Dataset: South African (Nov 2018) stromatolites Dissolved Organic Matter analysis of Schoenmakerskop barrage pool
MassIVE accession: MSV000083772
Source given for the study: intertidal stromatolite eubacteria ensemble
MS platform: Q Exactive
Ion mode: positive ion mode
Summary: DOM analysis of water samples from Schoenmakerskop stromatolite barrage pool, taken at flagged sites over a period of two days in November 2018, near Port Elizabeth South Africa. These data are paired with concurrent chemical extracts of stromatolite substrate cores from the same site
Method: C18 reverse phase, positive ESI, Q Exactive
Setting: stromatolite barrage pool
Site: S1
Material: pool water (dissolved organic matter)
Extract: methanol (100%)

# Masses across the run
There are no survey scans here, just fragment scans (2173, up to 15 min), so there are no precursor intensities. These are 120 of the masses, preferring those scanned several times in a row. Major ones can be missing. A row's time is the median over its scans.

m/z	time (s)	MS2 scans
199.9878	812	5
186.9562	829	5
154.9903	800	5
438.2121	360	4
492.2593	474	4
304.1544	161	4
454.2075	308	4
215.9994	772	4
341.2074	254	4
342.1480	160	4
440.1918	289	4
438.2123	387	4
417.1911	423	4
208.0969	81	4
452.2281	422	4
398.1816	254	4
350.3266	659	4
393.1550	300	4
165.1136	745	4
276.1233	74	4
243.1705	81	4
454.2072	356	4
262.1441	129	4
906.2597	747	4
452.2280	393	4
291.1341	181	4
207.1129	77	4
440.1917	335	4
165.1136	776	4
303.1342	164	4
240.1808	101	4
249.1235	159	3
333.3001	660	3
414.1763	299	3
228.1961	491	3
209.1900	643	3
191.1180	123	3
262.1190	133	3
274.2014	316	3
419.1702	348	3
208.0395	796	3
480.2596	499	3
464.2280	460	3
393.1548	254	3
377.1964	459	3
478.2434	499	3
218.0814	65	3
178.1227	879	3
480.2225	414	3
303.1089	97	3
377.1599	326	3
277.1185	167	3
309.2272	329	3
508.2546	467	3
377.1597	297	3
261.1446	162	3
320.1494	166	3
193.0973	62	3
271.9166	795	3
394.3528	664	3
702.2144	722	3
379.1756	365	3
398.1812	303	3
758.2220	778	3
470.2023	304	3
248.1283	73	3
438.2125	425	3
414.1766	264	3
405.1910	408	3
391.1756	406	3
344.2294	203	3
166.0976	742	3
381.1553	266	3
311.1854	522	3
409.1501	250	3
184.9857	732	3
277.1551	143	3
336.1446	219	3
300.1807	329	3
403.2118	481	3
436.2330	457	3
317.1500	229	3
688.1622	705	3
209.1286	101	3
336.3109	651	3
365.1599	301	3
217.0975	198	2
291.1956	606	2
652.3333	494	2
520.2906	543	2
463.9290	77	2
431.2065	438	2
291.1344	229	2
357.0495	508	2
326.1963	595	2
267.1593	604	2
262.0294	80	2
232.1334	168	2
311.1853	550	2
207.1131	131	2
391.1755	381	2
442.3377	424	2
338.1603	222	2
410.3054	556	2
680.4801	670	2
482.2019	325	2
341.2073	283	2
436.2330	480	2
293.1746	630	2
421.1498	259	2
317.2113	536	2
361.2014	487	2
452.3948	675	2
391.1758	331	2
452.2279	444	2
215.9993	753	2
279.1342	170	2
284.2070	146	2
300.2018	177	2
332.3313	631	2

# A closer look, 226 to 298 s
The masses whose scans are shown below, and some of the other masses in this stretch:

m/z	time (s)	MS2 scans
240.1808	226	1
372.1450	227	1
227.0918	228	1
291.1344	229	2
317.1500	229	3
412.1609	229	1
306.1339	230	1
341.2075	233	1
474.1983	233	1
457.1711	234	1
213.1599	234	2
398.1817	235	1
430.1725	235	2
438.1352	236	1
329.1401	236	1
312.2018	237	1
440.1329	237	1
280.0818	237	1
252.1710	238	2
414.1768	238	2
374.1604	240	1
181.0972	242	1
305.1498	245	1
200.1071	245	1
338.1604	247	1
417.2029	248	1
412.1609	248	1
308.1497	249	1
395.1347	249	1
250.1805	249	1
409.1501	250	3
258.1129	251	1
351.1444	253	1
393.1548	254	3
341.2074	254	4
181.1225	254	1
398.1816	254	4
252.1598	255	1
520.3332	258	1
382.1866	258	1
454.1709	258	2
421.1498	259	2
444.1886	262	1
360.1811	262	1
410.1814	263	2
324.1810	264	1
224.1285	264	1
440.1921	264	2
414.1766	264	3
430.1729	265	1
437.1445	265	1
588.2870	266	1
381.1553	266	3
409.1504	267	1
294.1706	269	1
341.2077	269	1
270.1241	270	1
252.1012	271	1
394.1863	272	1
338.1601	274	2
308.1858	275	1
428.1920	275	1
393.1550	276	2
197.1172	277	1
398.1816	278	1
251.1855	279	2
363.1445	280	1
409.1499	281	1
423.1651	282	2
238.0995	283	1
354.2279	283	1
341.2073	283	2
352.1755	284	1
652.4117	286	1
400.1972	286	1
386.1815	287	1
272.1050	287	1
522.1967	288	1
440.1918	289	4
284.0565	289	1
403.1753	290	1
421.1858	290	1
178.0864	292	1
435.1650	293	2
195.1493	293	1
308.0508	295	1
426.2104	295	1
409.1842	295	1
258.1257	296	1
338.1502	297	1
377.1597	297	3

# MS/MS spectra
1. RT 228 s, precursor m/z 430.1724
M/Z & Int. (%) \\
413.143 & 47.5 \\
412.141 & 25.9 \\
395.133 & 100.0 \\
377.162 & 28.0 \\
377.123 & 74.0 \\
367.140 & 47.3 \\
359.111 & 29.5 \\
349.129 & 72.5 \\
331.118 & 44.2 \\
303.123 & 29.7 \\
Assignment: Likely formula C19H24O10 ([M+NH4]+, ion C19H28NO10+).
Annotated peaks:
- 413.143 C19H25O10+ loss of NH3
- 395.133 C19H23O9+ loss of H2O + NH3
- 377.123 C19H21O8+ loss of 2 H2O + NH3
- 367.140 C18H23O8+ loss of CH5NO2
- 349.129 C18H21O7+
- 331.118 C18H19O6+
- 303.123 C17H19O5+

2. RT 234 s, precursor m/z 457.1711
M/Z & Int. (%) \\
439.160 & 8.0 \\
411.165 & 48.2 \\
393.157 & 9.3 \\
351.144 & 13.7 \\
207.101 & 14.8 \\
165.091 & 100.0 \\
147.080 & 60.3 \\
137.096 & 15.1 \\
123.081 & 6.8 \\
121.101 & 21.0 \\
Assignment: Likely formula C21H28O11 ([M+H]+, ion C21H29O11+).
Annotated peaks:
- 439.160 C21H27O10+ loss of H2O
- 411.165 C20H27O9+ loss of CH2O2
- 351.144 C18H23O7+
- 207.101 C12H15O3+
- 165.091 C10H13O2+
- 147.080 C10H11O+
- 137.096 C9H13O+
- 123.081 C8H11O+
- 121.101 C9H13+

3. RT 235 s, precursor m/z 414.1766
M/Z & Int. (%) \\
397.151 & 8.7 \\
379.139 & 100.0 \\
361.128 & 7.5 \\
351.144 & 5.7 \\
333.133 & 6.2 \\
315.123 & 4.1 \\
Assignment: Likely formula C19H24O9 ([M+NH4]+, ion C19H28NO9+).
Annotated peaks:
- 379.139 C19H23O8+ loss of H2O + NH3
- 361.128 C19H21O7+ loss of 2 H2O + NH3
- 351.144 C18H23O7+ loss of CH5NO2
- 333.133 C18H21O6+
- 315.123 C18H19O5+

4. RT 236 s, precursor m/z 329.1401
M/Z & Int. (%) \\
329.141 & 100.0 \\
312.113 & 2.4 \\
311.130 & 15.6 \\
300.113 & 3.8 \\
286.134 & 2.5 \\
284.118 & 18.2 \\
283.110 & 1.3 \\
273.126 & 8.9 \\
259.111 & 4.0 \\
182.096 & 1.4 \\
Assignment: Likely formula C20H16N4O ([M+H]+, ion C20H17N4O+).
Structure candidates for C20H16N4O [M+H]+, most likely first:
- O=C1NCCCc2[nH]c3c(ccc4cnc(-c5cccnc5)cc43)c21, p=6%
- O=C1NCCc2c(-c3[nH]c4cccc5c4c3CN5)[nH]c3cccc1c23 (in silico), p=5%
- Cn1ncc2c1CCc1c-2c2c(c3c1[nH]c1ccccc13)CNC2=O, p=4%
- not listed, p=85%
Annotated peaks:
- 329.141 precursor
- 312.113 C20H14N3O+ loss of NH3
- 300.113 C19H14N3O+ loss of CH3N
- 286.134 C19H16N3+ loss of HNCO
- 284.118 C19H14N3+ loss of CH3NO
- 273.126 C18H15N3+•
- 259.111 C17H13N3+•
- 182.096 C13H12N+

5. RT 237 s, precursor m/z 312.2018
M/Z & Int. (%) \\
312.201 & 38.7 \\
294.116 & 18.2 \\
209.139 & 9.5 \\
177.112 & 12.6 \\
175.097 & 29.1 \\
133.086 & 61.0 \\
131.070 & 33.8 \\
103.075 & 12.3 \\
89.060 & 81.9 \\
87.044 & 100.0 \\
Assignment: Likely formula C13H26O7 ([M+NH4]+, ion C13H30NO7+).
Structure candidates for C13H26O7 [M+NH4]+, most likely first:
- COCCOCCOCCOCCOCCC(=O)OC, p=18%
- not listed, p=82%
Annotated peaks:
- 312.201 precursor
- 209.139 C9H21O5+
- 177.112 C8H17O4+
- 133.086 C6H13O3+
- 131.070 C6H11O3+
- 103.075 C5H11O2+
- 89.060 C4H9O2+
- 87.044 C4H7O2+

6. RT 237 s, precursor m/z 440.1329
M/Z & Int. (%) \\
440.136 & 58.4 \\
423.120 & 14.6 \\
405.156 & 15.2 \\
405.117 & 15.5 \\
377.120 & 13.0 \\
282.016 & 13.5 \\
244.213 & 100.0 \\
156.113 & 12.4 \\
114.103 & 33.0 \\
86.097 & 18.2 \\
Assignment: By mass alone: 156.113 C7H14N3O+, 114.103 C5H12N3+, 86.097 C5H12N+. Often a marker: 86.097 (leucine or isoleucine immonium); isomers are possible. Formula: undetermined. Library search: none.

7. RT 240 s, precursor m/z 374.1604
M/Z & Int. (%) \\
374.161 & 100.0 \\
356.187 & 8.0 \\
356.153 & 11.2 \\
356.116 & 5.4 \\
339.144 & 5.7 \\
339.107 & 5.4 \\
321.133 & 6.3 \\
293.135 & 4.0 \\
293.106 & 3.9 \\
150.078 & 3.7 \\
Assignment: Tentative composition C20H24NO6+. This scan alone may not settle the call.

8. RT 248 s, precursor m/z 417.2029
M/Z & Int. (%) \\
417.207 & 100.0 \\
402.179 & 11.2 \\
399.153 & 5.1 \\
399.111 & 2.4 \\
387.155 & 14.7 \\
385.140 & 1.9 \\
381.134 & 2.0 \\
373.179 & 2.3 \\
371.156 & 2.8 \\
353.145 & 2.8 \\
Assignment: Formula: undetermined. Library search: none.

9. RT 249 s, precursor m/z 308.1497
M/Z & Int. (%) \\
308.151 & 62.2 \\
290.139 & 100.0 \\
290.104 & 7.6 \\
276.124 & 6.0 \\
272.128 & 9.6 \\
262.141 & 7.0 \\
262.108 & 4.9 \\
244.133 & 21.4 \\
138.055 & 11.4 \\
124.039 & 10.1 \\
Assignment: Likely formula C16H21NO5 ([M+H]+, ion C16H22NO5+).
Annotated peaks:
- 308.151 precursor
- 290.139 C16H20NO4+ loss of H2O
- 276.124 C15H18NO4+ loss of CH4O
- 272.128 C16H18NO3+ loss of 2 H2O
- 262.108 C14H16NO4+ loss of C2H6O
- 244.133 C15H18NO2+ loss of CH2O2 + H2O
- 138.055 C7H8NO2+
- 124.039 C6H6NO2+

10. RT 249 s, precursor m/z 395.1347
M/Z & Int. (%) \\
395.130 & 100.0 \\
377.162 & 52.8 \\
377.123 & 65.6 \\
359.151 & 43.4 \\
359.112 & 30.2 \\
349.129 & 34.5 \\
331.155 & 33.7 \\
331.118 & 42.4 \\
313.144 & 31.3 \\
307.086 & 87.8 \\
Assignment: Precursor loses H2O to 377.123, 2 H2O to 359.112, CH2O2 to 349.129, CH2O2 + H2O to 331.118. Formula: undetermined. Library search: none.

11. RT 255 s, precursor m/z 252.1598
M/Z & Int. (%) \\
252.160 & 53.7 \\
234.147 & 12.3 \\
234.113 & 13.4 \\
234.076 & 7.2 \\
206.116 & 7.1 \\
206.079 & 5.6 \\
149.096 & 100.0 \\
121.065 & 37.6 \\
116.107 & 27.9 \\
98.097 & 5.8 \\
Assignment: Likely formula C14H21NO3 ([M+H]+, ion C14H22NO3+).
Annotated peaks:
- 252.160 precursor
- 149.096 C10H13O+
- 121.065 C8H9O+
- 116.107 C6H14NO+
- 98.097 C6H12N+

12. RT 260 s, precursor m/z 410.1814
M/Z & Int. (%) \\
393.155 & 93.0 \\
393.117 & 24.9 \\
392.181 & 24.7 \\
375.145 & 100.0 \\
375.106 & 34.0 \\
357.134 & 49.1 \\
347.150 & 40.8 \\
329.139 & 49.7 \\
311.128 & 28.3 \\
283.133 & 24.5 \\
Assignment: Likely formula C20H24O8 ([M+NH4]+, ion C20H28NO8+).
Annotated peaks:
- 393.155 C20H25O8+ loss of NH3
- 375.145 C20H23O7+ loss of H2O + NH3
- 357.134 C20H21O6+ loss of 2 H2O + NH3
- 347.150 C19H23O6+ loss of CH5NO2
- 329.139 C19H21O5+
- 311.128 C19H19O4+
- 283.133 C18H19O3+

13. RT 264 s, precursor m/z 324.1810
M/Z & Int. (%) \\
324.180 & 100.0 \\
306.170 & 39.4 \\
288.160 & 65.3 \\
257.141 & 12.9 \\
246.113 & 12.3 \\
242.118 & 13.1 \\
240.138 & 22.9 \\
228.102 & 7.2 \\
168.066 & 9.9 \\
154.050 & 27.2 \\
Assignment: Likely formula C17H25NO5 ([M+H]+, ion C17H26NO5+).
Annotated peaks:
- 324.180 precursor
- 306.170 C17H24NO4+ loss of H2O
- 288.160 C17H22NO3+ loss of 2 H2O
- 257.141 C16H19NO2+•
- 246.113 C14H16NO3+
- 242.118 C15H16NO2+
- 240.138 C16H18NO+
- 228.102 C14H14NO2+
- 168.066 C8H10NO3+
- 154.050 C7H8NO3+

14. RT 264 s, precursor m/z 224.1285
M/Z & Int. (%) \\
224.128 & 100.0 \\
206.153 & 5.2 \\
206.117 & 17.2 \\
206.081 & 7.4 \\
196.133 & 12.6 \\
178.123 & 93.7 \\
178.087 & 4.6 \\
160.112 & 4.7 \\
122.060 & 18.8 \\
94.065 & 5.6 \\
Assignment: The ion is C12H18NO3+.
Annotated peaks:
- 224.128 precursor
- 206.117 C12H16NO2+ loss of H2O
- 196.133 C11H18NO2+ loss of CO
- 178.123 C11H16NO+ loss of CH2O2
- 178.087 C10H12NO2+ loss of C2H6O
- 160.112 C11H14N+ loss of CH2O2 + H2O
- 122.060 C7H8NO+
- 94.065 C6H8N+

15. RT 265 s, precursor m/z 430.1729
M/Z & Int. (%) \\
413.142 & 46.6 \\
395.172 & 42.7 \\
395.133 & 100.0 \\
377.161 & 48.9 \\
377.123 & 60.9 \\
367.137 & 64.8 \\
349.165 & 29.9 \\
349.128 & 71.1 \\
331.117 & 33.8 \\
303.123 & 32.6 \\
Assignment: Likely formula C19H24O10 ([M+NH4]+, ion C19H28NO10+).
Annotated peaks:
- 395.133 C19H23O9+ loss of H2O + NH3
- 377.123 C19H21O8+ loss of 2 H2O + NH3
- 349.128 C18H21O7+
- 331.117 C18H19O6+
- 303.123 C17H19O5+

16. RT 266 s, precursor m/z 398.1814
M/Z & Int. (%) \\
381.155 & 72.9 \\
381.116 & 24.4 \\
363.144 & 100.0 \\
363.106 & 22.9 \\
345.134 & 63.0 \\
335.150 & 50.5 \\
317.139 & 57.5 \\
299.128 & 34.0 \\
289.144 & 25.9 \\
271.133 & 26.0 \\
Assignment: The ion is C19H28NO8+.
Annotated peaks:
- 381.155 C19H25O8+ loss of NH3
- 363.144 C19H23O7+ loss of H2O + NH3
- 345.134 C19H21O6+ loss of 2 H2O + NH3
- 335.150 C18H23O6+ loss of CH5NO2
- 317.139 C18H21O5+
- 299.128 C18H19O4+
- 289.144 C17H21O4+
- 271.133 C17H19O3+

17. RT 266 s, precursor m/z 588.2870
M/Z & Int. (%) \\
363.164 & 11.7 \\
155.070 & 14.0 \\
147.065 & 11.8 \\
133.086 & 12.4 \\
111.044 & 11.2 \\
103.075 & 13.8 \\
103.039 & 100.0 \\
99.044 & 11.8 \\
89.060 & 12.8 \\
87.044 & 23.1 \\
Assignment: Ranked ion formulas (unconfirmed): C24H46NO15+, score 0.81. If right, neutral C24H42O15, [M+NH4]+. Assuming C24H46NO15+: assigned product ions: 363.164 C16H27O9+, 155.070 C8H11O3+, 147.065 C6H11O4+, 133.086 C6H13O3+, 111.044 C6H7O2+, 103.075 C5H11O2+, 103.039 C4H7O3+, 99.044 C5H7O2+, 89.060 C4H9O2+, 87.044 C4H7O2+. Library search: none.

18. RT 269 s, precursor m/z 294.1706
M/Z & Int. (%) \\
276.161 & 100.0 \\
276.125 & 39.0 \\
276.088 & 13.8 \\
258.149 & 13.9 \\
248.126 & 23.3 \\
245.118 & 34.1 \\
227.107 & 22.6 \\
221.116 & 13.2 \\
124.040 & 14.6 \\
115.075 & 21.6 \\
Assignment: Precursor loses H2O to 276.161, 2 H2O to 258.149. By mass alone: 124.040 C6H6NO2+, 115.075 C6H11O2+. Formula: undetermined. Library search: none.

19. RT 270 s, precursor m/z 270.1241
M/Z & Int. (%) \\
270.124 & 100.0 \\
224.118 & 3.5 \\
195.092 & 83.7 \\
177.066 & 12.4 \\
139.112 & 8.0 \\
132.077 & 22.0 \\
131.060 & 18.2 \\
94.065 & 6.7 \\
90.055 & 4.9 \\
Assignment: Tentatively 2-(dianilinomethylideneamino)acetic acid, O=C(O)CN=C(Nc1ccccc1)Nc1ccccc1 (C15H15N3O2, [M+H]+). Class: Benzene and substituted derivatives.
Structure candidates for C15H15N3O2 [M+H]+, most likely first:
- 2-(dianilinomethylideneamino)acetic acid, O=C(O)CN=C(Nc1ccccc1)Nc1ccccc1, p=66%
- not listed, p=34%
Annotated peaks:
- 270.124 precursor
- 224.118 C14H14N3+ loss of CH2O2
- 195.092 C13H11N2+ loss of C2H5NO2
- 177.066 C9H9N2O2+ loss of C6H7N
- 132.077 C4H10N3O2+
- 131.060 C8H7N2+
- 94.065 C6H8N+
- 90.055 C3H8NO2+

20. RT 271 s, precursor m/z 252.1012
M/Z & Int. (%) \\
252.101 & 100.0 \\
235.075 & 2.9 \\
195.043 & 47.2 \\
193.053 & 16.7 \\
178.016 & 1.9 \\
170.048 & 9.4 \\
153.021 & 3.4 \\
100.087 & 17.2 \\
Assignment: Formula C11H14ClN5, ion [M+H]+. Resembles Cycloguanil (CC1(C)N=C(N)N=C(N)N1c1ccc(Cl)cc1) but not peak for peak; possibly an isomer. Belongs to Triazines.
Annotated peaks:
- 252.101 precursor
- 235.075 C11H12ClN4+ loss of NH3
- 195.043 C8H8ClN4+ loss of C3H7N
- 193.053 C10H10ClN2+ loss of CH5N3
- 178.016 C8H5ClN3+ loss of C3H10N2
- 170.048 C7H9ClN3+ loss of C4H6N2
- 153.021 C7H6ClN2+ loss of C4H9N3
- 100.087 C4H10N3+

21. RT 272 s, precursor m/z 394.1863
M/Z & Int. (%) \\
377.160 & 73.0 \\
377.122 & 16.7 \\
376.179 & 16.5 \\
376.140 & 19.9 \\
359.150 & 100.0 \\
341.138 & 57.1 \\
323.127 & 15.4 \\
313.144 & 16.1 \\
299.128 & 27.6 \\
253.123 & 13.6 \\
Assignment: The ion is C20H28NO7+.
Annotated peaks:
- 377.160 C20H25O7+ loss of NH3
- 359.150 C20H23O6+ loss of H2O + NH3
- 341.138 C20H21O5+ loss of 2 H2O + NH3
- 323.127 C20H19O4+
- 313.144 C19H21O4+
- 299.128 C18H19O4+
- 253.123 C17H17O2+

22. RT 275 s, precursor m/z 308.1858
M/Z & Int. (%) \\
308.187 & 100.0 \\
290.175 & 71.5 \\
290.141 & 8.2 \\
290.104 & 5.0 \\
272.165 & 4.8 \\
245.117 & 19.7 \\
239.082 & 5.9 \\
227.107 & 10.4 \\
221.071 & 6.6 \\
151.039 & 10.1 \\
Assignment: The ion is C17H26NO4+.
Annotated peaks:
- 308.187 precursor
- 290.175 C17H24NO3+ loss of H2O
- 272.165 C17H22NO2+ loss of 2 H2O
- 245.117 C15H17O3+
- 227.107 C15H15O2+
- 151.039 C8H7O3+

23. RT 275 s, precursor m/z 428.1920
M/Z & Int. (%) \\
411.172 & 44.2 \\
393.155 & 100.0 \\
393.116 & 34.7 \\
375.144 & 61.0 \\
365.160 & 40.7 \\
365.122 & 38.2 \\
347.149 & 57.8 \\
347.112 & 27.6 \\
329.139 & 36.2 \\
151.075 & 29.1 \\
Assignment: The ion is C20H30NO9+.
Annotated peaks:
- 393.155 C20H25O8+ loss of H2O + NH3
- 375.144 C20H23O7+ loss of 2 H2O + NH3
- 365.160 C19H25O7+ loss of CH5NO2
- 365.122 C18H21O8+
- 347.149 C19H23O6+
- 347.112 C18H19O7+
- 329.139 C19H21O5+
- 151.075 C9H11O2+

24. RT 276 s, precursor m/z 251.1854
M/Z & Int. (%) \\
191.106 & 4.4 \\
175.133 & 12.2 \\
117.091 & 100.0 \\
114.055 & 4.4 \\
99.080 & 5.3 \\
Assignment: Likely formula C12H26O5 ([M+H]+, ion C12H27O5+). Class: Organooxygen compounds.
Structure candidates for C12H26O5 [M+H]+, most likely first:
- CC(O)COCC(C)OC(C)COCC(C)O, p=29%
- Tetrapropylene glycol, CC(O)COC(C)COC(C)COC(C)CO, p=18%
- CC(O)COC(C)COCC(C)OCC(C)O, p=17%
- 1-[2-[2-(2-hydroxypropoxy)propoxy]propoxy]propan-2-ol, CC(O)COCC(C)OCC(C)OCC(C)O, p=9%
- 3-[3-[3-(3-hydroxypropoxy)propoxy]propoxy]propan-1-ol, OCCCOCCCOCCCOCCCO, p=9%
- not listed, p=18%
Annotated peaks:
- 175.133 C9H19O3+ loss of C3H8O2
- 117.091 C6H13O2+
- 99.080 C6H11O+

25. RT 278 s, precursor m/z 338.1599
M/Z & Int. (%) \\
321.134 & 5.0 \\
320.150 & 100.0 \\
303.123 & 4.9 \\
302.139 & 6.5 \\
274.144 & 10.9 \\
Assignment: Likely formula C17H23NO6 ([M+H]+, ion C17H24NO6+).
Annotated peaks:
- 321.134 C17H21O6+ loss of NH3
- 320.150 C17H22NO5+ loss of H2O
- 303.123 C17H19O5+ loss of H2O + NH3
- 302.139 C17H20NO4+ loss of 2 H2O
- 274.144 C16H20NO3+ loss of CH2O2 + H2O

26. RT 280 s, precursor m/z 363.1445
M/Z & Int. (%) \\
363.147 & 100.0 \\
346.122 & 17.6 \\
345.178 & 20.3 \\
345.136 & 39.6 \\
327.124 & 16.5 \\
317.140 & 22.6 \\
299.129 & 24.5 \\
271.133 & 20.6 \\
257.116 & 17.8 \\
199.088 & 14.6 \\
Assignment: Precursor loses 2 H2O to 327.124, CH2O2 to 317.140, CH2O2 + H2O to 299.129. Formula: undetermined. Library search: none.

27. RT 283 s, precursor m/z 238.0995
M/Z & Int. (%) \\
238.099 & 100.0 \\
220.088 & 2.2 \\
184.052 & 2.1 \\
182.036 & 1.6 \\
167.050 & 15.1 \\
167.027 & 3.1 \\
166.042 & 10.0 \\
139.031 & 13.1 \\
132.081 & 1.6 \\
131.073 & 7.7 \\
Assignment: The ion is C13H17ClNO+. Class: Oxazinanes.
Annotated peaks:
- 238.099 precursor
- 220.088 C13H15ClN+ loss of H2O
- 184.052 C9H11ClNO+ loss of C4H6
- 182.036 C9H9ClNO+ loss of C4H8
- 167.050 C9H10ClN+•
- 166.042 C9H9ClN+ loss of C4H8O
- 139.031 C8H8Cl+ loss of C5H9NO
- 132.081 C9H10N+
- 131.073 C9H9N+•

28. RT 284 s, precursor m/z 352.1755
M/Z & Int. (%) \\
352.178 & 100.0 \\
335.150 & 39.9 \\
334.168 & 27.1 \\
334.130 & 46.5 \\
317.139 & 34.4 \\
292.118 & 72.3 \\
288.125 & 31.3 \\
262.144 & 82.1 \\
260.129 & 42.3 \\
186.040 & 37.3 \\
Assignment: The ion is C18H26NO6+.
Annotated peaks:
- 352.178 precursor
- 317.139 C18H21O5+ loss of H2O + NH3
- 292.118 C15H18NO5+ loss of C3H8O
- 262.144 C15H20NO3+ loss of C3H6O3
- 260.129 C15H18NO3+ loss of C3H8O3
- 186.040 C7H8NO5+

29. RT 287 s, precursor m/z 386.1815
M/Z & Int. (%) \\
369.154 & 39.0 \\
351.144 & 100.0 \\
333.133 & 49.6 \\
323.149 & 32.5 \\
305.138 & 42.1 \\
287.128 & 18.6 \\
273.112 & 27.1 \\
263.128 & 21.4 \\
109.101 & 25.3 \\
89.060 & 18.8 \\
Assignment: The ion is C18H28NO8+.
Annotated peaks:
- 369.154 C18H25O8+ loss of NH3
- 351.144 C18H23O7+ loss of H2O + NH3
- 333.133 C18H21O6+ loss of 2 H2O + NH3
- 323.149 C17H23O6+ loss of CH5NO2
- 305.138 C17H21O5+
- 287.128 C17H19O4+
- 273.112 C16H17O4+
- 263.128 C15H19O4+
- 109.101 C8H13+
- 89.060 C4H9O2+

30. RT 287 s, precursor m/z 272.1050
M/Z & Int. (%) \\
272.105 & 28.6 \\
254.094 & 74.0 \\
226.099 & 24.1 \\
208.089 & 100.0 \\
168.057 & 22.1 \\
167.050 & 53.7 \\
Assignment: Likely formula C13H18ClNO3 ([M+H]+, ion C13H19ClNO3+). Class: Carboxylic acids and derivatives.
Structure candidates for C13H18ClNO3 [M+H]+, most likely first:
- CCC(NC(C)C(O)c1ccc(Cl)cc1)C(=O)O, p=47%
- CCC(NCC(O)c1ccc(Cl)c(C)c1)C(=O)O, p=3%
- not listed, p=50%
Annotated peaks:
- 272.105 precursor
- 254.094 C13H17ClNO2+ loss of H2O
- 226.099 C12H17ClNO+ loss of CH2O2
- 208.089 C12H15ClN+ loss of CH2O2 + H2O
- 168.057 C9H11ClN+
- 167.050 C9H10ClN+•

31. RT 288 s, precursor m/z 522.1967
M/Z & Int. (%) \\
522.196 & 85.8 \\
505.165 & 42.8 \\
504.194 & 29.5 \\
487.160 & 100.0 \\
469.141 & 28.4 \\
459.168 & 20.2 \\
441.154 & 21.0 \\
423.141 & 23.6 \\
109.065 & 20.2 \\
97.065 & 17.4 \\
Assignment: Precursor loses H2O + NH3 to 487.160. By mass alone: 109.065 C7H9O+, 97.065 C6H9O+. Formula: undetermined. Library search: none.

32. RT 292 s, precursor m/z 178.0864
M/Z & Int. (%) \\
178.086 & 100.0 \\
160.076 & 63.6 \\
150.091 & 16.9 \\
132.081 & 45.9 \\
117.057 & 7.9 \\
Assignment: Likely formula C10H11NO2 ([M+H]+, ion C10H12NO2+).
Annotated peaks:
- 178.086 precursor
- 160.076 C10H10NO+ loss of H2O
- 150.091 C9H12NO+ loss of CO
- 132.081 C9H10N+ loss of CH2O2
- 117.057 C8H7N+•

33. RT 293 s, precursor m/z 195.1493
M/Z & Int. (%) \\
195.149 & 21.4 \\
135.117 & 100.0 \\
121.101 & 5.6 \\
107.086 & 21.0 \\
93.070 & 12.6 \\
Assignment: The ion is C11H19N2O+.
Annotated peaks:
- 195.149 precursor
- 135.117 C10H15+ loss of CH4N2O
- 121.101 C9H13+ loss of C2H6N2O
- 107.086 C8H11+ loss of C3H8N2O
- 93.070 C7H9+

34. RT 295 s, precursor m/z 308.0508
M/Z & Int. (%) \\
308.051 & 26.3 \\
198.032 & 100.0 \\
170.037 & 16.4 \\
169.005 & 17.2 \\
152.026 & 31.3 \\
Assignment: C15H14ClNO2S, seen as [M+H]+. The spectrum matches Clopidogrel carboxylic acid, O=C(O)C(c1ccccc1Cl)N1CCc2sccc2C1 (MSI level 2).
Annotated peaks:
- 308.051 precursor
- 198.032 C9H9ClNO2+
- 170.037 C8H9ClNO+
- 169.005 C8H6ClO2+ (piece *C(C(=O)O)c1ccccc1Cl)
- 152.026 C8H7ClN+

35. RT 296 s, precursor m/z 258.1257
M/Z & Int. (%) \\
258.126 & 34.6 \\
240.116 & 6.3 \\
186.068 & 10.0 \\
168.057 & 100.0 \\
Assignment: Likely formula C13H20ClNO2 ([M+H]+, ion C13H21ClNO2+).
Structure candidates for C13H20ClNO2 [M+H]+, most likely first:
- CC(NC(C)(C)CO)C(O)c1ccc(Cl)cc1, p=15%
- CC(NC(C)(C)CO)C(O)c1cccc(Cl)c1, p=13%
- not listed, p=72%
Annotated peaks:
- 258.126 precursor
- 240.116 C13H19ClNO+ loss of H2O
- 186.068 C9H13ClNO+ loss of C4H8O
- 168.057 C9H11ClN+ loss of C4H10O2

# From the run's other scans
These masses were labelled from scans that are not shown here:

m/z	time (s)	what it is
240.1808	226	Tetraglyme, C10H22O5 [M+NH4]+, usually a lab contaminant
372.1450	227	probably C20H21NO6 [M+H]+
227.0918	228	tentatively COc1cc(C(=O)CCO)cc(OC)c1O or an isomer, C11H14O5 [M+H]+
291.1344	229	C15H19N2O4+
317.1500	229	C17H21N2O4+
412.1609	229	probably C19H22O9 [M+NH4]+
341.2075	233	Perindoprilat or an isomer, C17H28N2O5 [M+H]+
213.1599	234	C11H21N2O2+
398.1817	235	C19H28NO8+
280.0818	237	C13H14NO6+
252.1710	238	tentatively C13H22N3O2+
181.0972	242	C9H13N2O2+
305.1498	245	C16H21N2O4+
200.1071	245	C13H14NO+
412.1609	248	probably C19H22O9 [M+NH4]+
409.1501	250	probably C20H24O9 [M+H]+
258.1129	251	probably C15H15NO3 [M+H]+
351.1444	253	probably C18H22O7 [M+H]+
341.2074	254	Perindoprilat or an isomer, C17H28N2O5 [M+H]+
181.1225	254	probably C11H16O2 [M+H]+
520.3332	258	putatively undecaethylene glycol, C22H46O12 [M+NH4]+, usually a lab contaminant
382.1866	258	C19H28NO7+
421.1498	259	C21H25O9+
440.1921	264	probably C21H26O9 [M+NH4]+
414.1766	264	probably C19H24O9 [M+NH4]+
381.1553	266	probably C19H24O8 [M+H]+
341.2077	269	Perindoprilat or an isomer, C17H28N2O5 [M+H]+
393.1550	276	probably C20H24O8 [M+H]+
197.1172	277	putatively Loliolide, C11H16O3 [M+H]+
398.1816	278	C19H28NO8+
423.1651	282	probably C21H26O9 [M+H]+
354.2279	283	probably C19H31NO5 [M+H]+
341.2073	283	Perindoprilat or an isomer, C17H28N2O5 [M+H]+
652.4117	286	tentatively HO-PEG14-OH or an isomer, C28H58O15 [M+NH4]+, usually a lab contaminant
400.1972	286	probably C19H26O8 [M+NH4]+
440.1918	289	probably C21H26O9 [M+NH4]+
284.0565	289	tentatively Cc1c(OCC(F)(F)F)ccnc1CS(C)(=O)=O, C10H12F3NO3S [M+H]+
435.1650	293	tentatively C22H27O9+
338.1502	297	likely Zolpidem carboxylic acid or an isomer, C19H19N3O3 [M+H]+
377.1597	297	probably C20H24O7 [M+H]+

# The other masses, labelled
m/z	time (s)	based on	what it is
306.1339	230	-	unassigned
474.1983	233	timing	probably [M+NH4]+ of the molecule that gives 457.1711 (C21H28O11)
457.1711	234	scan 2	probably C21H28O11 [M+H]+
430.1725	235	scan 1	probably C19H24O10 [M+NH4]+
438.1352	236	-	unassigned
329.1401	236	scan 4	probably C20H16N4O [M+H]+
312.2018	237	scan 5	probably C13H26O7 [M+NH4]+
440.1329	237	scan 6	unassigned
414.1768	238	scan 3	probably C19H24O9 [M+NH4]+
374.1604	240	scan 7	tentatively C20H24NO6+
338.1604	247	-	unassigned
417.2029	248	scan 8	unassigned
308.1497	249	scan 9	probably C16H21NO5 [M+H]+
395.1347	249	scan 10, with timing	probably [M+H]+ of the molecule that gives 412.1609 (C19H22O9)
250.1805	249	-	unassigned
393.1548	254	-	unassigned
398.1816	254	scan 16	C19H28NO8+
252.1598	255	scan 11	probably C14H21NO3 [M+H]+
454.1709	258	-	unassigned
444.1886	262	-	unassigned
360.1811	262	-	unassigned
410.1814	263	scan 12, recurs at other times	probably C20H24O8 [M+NH4]+ (perhaps background, or a peak's tail)
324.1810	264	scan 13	probably C17H25NO5 [M+H]+
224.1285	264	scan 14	C12H18NO3+
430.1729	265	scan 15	probably C19H24O10 [M+NH4]+
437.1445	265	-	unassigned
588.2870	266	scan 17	unassigned
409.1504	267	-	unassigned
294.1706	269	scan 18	unassigned
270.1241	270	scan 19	tentatively 2-(dianilinomethylideneamino)acetic acid, C15H15N3O2 [M+H]+
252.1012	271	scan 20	tentatively Cycloguanil or an isomer, C11H14ClN5 [M+H]+
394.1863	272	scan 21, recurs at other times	C20H28NO7+ (perhaps background, or a peak's tail)
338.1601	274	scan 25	probably C17H23NO6 [M+H]+
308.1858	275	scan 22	C17H26NO4+
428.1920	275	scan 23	C20H30NO9+
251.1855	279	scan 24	probably C12H26O5 [M+H]+
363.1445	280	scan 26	unassigned
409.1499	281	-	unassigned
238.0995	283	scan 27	C13H17ClNO+
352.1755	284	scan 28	C18H26NO6+
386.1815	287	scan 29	C18H28NO8+
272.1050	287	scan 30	probably C13H18ClNO3 [M+H]+
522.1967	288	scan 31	unassigned
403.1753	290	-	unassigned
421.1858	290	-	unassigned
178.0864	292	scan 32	probably C10H11NO2 [M+H]+
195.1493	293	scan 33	C11H19N2O+
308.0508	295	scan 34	putatively Clopidogrel carboxylic acid, C15H14ClNO2S [M+H]+
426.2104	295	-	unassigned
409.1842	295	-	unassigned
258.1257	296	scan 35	probably C13H20ClNO2 [M+H]+

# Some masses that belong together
- At 234 s, 2 masses probably come from one molecule, C21H28O11: 457.1711 [M+H]+ and 474.1983 [M+NH4]+.
- At 248 s, 2 masses probably come from one molecule, C19H22O9: 412.1609 [M+NH4]+ and 395.1347 [M+H]+.